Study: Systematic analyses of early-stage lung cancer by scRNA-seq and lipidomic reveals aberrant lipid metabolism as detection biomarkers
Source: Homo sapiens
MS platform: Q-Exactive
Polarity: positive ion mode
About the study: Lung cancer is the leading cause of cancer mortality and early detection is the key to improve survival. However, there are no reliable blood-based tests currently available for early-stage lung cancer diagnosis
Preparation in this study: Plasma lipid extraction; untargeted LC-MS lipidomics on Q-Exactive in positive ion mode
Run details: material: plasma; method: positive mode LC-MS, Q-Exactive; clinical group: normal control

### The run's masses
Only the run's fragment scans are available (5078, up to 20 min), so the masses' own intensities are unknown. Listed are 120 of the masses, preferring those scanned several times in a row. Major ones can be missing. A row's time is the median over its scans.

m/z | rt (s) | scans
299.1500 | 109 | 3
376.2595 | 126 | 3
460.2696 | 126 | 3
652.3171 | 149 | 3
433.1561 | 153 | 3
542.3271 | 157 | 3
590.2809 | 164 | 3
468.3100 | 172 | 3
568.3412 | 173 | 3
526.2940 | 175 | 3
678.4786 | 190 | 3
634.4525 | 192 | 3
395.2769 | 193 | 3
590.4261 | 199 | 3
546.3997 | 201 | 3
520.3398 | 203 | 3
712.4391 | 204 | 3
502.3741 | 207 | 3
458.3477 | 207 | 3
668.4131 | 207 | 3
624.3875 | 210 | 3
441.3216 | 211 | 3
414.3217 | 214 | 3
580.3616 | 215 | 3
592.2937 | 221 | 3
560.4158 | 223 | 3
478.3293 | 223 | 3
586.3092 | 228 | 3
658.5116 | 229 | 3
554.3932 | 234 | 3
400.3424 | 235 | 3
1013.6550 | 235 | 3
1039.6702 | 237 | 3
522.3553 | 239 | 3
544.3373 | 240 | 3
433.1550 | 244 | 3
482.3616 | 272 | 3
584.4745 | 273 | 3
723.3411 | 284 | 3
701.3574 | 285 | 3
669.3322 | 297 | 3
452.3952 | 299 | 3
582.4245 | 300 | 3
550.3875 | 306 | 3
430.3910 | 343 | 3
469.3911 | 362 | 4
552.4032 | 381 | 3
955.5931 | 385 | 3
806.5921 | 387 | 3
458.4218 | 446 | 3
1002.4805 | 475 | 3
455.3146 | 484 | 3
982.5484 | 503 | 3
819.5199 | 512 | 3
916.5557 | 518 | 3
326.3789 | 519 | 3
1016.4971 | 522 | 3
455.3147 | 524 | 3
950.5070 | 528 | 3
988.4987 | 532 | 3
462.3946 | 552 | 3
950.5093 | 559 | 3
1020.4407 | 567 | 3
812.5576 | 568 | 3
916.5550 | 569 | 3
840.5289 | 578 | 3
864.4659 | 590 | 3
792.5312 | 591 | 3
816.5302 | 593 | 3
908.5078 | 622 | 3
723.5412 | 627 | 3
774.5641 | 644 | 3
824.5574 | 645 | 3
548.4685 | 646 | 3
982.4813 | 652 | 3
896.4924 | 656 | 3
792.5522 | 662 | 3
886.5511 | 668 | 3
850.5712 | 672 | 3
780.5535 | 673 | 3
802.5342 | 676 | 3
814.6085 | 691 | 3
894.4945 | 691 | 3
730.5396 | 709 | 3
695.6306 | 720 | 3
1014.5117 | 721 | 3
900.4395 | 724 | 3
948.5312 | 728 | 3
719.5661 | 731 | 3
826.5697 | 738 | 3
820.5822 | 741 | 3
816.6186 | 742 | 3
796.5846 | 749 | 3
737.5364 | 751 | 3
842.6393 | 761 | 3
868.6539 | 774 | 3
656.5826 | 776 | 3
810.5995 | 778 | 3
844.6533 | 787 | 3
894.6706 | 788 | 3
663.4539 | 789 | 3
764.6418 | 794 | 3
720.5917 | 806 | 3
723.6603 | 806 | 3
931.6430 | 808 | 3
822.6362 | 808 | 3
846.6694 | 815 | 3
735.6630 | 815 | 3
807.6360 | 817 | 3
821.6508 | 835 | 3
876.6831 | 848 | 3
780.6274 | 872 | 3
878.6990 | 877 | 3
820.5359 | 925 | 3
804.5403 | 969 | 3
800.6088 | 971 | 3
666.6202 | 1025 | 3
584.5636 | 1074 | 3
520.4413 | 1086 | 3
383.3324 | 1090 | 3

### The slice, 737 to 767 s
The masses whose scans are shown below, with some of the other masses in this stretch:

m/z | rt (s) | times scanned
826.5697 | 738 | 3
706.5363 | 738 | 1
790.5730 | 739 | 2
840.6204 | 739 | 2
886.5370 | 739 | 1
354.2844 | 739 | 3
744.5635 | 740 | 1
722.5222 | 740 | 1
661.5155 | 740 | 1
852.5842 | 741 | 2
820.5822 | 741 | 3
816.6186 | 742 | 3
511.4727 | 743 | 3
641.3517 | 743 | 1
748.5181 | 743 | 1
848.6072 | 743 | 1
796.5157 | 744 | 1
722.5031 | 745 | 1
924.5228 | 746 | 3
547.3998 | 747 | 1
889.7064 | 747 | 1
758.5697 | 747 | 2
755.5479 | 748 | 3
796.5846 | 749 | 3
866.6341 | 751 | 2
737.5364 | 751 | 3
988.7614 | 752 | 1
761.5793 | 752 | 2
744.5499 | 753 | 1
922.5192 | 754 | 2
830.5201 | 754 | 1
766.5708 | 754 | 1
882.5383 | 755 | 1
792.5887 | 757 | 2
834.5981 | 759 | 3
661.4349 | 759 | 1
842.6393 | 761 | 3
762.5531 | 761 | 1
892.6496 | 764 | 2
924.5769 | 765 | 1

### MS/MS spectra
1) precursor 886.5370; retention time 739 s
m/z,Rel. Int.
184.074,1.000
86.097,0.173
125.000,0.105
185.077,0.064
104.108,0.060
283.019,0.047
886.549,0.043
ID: Fragments with one fitting formula: 104.108 C5H14NO+, 86.097 C5H12N+.

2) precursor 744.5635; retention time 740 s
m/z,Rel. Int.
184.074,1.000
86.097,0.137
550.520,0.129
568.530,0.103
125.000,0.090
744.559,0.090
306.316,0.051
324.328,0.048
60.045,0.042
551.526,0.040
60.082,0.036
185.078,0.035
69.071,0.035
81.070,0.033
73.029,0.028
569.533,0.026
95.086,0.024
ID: Losses from the precursor: C6H8O6 to 568.530. Fragments with one fitting formula: 86.097 C5H12N+.

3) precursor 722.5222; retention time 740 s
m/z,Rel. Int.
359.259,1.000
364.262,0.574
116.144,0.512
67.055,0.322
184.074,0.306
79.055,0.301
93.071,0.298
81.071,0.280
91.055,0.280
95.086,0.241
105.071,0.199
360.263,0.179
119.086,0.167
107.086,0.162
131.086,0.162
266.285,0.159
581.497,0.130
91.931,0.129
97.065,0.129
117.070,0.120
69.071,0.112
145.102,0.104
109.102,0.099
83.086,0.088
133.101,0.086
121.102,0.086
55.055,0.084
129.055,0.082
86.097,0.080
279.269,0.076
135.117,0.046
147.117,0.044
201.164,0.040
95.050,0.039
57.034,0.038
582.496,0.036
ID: Fragments with one fitting formula: 131.086 C10H11+, 121.102 C9H13+, 119.086 C9H11+, 116.144 C7H18N+, 109.102 C8H13+, 107.086 C8H11+, 105.071 C8H9+, 95.086 C7H11+, 93.071 C7H9+, 91.055 C7H7+, 86.097 C5H12N+, 83.086 C6H11+, 81.071 C6H9+, 79.055 C6H7+, 69.071 C5H9+, 67.055 C5H7+, 55.055 C4H7+. Ranked ion formulas (unconfirmed): C41H72NO9+ 0.29.

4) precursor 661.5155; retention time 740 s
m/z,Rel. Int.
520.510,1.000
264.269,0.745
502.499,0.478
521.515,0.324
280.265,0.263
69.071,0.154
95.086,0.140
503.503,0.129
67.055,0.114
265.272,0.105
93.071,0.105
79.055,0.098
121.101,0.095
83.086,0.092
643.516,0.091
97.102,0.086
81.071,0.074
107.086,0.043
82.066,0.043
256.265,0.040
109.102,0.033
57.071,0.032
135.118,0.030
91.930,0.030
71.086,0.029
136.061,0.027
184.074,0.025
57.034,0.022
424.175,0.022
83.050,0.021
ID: Fragments with one fitting formula: 97.102 C7H13+, 95.086 C7H11+, 93.071 C7H9+, 83.086 C6H11+, 81.071 C6H9+, 79.055 C6H7+, 69.071 C5H9+, 67.055 C5H7+. Ranked ion formulas (unconfirmed): C39H69N2O6+ 0.12.

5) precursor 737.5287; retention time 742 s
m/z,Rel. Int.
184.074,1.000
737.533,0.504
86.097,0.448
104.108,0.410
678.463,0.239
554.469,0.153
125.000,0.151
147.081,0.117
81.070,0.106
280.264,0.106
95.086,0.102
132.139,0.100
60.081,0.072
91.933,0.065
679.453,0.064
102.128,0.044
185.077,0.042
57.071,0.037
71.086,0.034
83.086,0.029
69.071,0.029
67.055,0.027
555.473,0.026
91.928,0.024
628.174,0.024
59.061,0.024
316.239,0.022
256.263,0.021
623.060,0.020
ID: Fragments with one fitting formula: 132.139 C7H18NO+, 104.108 C5H14NO+, 95.086 C7H11+, 86.097 C5H12N+, 81.070 C6H9+, 60.081 C3H10N+.

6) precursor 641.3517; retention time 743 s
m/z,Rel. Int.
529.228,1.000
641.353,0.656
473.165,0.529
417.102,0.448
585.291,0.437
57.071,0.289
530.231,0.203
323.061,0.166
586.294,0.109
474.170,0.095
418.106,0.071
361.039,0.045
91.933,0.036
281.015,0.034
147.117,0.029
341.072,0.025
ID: Losses from the precursor: C4H8 to 585.291. Fragments with one fitting formula: 57.071 C4H9+.

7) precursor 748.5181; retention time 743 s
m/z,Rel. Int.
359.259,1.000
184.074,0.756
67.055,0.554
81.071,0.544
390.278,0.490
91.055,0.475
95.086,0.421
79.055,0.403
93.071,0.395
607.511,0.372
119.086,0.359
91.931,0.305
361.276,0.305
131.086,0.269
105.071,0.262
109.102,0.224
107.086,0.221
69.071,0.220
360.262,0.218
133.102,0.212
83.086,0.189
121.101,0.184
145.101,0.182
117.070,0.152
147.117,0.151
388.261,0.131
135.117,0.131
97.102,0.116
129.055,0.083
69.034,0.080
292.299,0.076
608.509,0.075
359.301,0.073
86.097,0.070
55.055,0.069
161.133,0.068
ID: Fragments with one fitting formula: 109.102 C8H13+, 107.086 C8H11+, 105.071 C8H9+, 97.102 C7H13+, 95.086 C7H11+, 93.071 C7H9+, 91.055 C7H7+, 86.097 C5H12N+, 83.086 C6H11+, 81.071 C6H9+, 79.055 C6H7+, 69.071 C5H9+, 67.055 C5H7+, 55.055 C4H7+.

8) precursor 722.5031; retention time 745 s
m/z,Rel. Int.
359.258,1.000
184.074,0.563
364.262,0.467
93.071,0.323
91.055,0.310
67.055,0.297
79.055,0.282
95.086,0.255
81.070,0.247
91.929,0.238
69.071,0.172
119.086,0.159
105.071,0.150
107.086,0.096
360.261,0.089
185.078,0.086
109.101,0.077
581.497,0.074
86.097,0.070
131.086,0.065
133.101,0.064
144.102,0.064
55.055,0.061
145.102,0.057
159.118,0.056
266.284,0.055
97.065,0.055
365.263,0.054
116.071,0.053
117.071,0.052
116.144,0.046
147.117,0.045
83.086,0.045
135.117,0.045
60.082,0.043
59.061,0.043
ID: Tentatively the lipid PE O-34:3 (C39H74NO7P, [M+Na]+). Another ion of the same compound would help confirm this. Estimated probability 0.58.
Peaks: 55.055 = C4H7+; 60.082 = C3H10N+; 67.055 = C5H7+; 69.071 = C5H9+; 79.055 = C6H7+; 81.070 = C6H9+; 83.086 = C6H11+; 86.097 = C5H12N+; 91.055 = C7H7+; 93.071 = C7H9+; 95.086 = C7H11+; 97.065 = C6H9O+; 105.071 = C8H9+; 107.086 = C8H11+; 109.101 = C8H13+; 116.071 = C5H10NO2+; 116.144 = C7H18N+; 117.071 = C9H9+; 119.086 = C9H11+; 131.086 = C10H11+; 133.101 = C10H13+; 135.117 = C10H15+; 144.102 = C7H14NO2+; 145.102 = C11H13+; 147.117 = C11H15+; 159.118 = C12H15+; 266.284 = C18H36N+

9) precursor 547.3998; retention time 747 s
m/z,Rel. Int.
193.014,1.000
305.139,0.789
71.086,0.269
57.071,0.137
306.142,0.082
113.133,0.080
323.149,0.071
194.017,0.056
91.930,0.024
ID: Ion C33H55O6+, likely [M+H]+ of C33H54O6; structure open. Estimated probability 1.00. Likely class: Benzene and substituted derivatives.
Peaks: 57.071 = C4H9+; 71.086 = C5H11+; 113.133 = C8H17+; 193.014 = C9H5O5+; 305.139 = C17H21O5+; 323.149 = C17H23O6+

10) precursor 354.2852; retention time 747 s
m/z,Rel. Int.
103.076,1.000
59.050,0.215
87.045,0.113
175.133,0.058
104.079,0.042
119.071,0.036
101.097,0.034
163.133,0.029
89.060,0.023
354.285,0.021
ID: Ion C17H40NO6+, likely [M+NH4]+ of C17H36O6; structure open. Estimated probability 0.95. Likely class: Organooxygen compounds.
Peaks: 59.050 = C3H7O+; 87.045 = C4H7O2+; 103.076 = C5H11O2+; 175.133 = C9H19O3+; 354.285 = precursor
Candidates for C17H36O6 [M+NH4]+, with the chance of each: CCCCOCCOCCOCOCCOCCOCCCC 42%; other 58%

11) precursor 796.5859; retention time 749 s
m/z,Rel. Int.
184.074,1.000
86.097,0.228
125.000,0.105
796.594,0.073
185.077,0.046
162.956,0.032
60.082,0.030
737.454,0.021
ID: Composition C45H83NO8P+; not identified further. Estimated probability 0.94. Likely class: Glycerophospholipids.
Peaks: 86.097 = C5H12N+; 125.000 = C2H6O4P+; 796.594 = precursor

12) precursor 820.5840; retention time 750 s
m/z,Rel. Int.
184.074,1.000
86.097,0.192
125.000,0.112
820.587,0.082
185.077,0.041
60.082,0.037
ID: Composition C47H83NO8P+; not identified further. Estimated probability 0.99. Likely class: Glycerophospholipids.
Peaks: 86.097 = C5H12N+; 125.000 = C2H6O4P+; 820.587 = precursor

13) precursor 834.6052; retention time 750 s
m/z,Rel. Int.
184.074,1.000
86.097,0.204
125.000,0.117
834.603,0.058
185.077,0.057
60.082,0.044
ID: Lipid: PC 40:6 (C48H84NO8P, [M+H]+). Sum composition; the individual chains are not resolved.
Peaks: 60.082 = C3H10N+; 86.097 = C5H12N+; 125.000 = C2H6O4P+; 834.603 = precursor

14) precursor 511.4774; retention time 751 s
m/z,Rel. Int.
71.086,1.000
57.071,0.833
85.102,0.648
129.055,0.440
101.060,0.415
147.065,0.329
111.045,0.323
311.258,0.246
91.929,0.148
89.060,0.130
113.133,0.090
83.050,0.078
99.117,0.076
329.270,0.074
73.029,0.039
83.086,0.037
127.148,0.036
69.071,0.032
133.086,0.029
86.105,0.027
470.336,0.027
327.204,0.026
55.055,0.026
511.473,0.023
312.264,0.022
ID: Composition C32H63O4+; not identified further. Estimated probability 0.99. Likely class: Fatty Acyls.
Peaks: 57.071 = C4H9+; 71.086 = C5H11+; 83.050 = C5H7O+; 85.102 = C6H13+; 99.117 = C7H15+; 101.060 = C5H9O2+; 111.045 = C6H7O2+; 113.133 = C8H17+; 129.055 = C6H9O3+; 147.065 = C6H11O4+; 311.258 = C19H35O3+; 329.270 = C19H37O4+; 511.473 = precursor

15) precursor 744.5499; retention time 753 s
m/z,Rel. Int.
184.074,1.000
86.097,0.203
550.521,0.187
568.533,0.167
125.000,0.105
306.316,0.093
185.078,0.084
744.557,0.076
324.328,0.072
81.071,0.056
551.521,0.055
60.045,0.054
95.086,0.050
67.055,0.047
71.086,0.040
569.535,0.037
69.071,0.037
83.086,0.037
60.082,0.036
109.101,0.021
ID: Ion C41H79NO8P+, likely [M+H]+ of C41H78NO8P; structure open. Estimated probability 0.90. Likely class: Glycerophospholipids.
Peaks: 60.045 = C2H6NO+; 67.055 = C5H7+; 71.086 = C5H11+; 81.071 = C6H9+; 86.097 = C5H12N+; 95.086 = C7H11+; 125.000 = C2H6O4P+; 306.316 = C21H40N+; 324.328 = C21H42NO+; 550.521 = C35H68NO3+; 551.521 = C39H67O+; 568.533 = C35H70NO4+; 744.557 = precursor

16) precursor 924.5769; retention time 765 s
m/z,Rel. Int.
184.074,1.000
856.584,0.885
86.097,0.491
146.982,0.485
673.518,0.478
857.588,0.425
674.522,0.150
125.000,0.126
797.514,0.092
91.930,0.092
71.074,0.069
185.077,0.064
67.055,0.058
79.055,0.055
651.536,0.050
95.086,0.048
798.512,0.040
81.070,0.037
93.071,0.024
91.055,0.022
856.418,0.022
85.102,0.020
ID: Fragments with one fitting formula: 86.097 C5H12N+, 79.055 C6H7+, 67.055 C5H7+.

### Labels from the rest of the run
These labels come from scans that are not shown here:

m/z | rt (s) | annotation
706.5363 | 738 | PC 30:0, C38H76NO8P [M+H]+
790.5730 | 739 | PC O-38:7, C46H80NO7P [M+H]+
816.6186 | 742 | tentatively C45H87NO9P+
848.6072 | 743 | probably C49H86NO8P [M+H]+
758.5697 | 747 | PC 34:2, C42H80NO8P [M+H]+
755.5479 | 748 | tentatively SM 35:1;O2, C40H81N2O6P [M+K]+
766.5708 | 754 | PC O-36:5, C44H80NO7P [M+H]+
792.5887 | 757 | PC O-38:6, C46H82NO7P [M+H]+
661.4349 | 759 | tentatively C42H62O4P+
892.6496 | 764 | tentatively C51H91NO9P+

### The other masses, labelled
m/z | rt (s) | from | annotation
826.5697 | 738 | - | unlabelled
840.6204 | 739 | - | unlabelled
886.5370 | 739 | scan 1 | unlabelled
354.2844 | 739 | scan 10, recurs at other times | probably C17H36O6 [M+NH4]+ (perhaps background, or a peak's tail)
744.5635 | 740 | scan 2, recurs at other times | unlabelled (perhaps background, or a peak's tail)
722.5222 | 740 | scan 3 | unlabelled
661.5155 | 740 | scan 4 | unlabelled
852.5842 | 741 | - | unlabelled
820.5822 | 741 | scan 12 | C47H83NO8P+
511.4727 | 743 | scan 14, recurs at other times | C32H63O4+ (perhaps background, or a peak's tail)
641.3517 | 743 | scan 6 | unlabelled
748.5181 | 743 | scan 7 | unlabelled
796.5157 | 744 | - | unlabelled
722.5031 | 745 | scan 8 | tentatively PE O-34:3, C39H74NO7P [M+Na]+
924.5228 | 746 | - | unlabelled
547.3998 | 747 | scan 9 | probably C33H54O6 [M+H]+
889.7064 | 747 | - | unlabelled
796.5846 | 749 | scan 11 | C45H83NO8P+
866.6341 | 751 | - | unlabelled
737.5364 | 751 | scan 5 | unlabelled
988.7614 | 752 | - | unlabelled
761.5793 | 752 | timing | probably [M+NH4]+ of the molecule that gives 744.5499 (C41H78NO8P)
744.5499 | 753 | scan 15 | probably C41H78NO8P [M+H]+
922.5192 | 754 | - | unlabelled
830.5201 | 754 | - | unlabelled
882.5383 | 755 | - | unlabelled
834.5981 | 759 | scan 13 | PC 40:6, C48H84NO8P [M+H]+
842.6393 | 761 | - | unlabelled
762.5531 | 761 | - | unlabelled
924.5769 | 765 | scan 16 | unlabelled

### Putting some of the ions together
- At 753 s, 2 masses probably come from one molecule, C41H78NO8P: 744.5499 [M+H]+ and 761.5793 [M+NH4]+.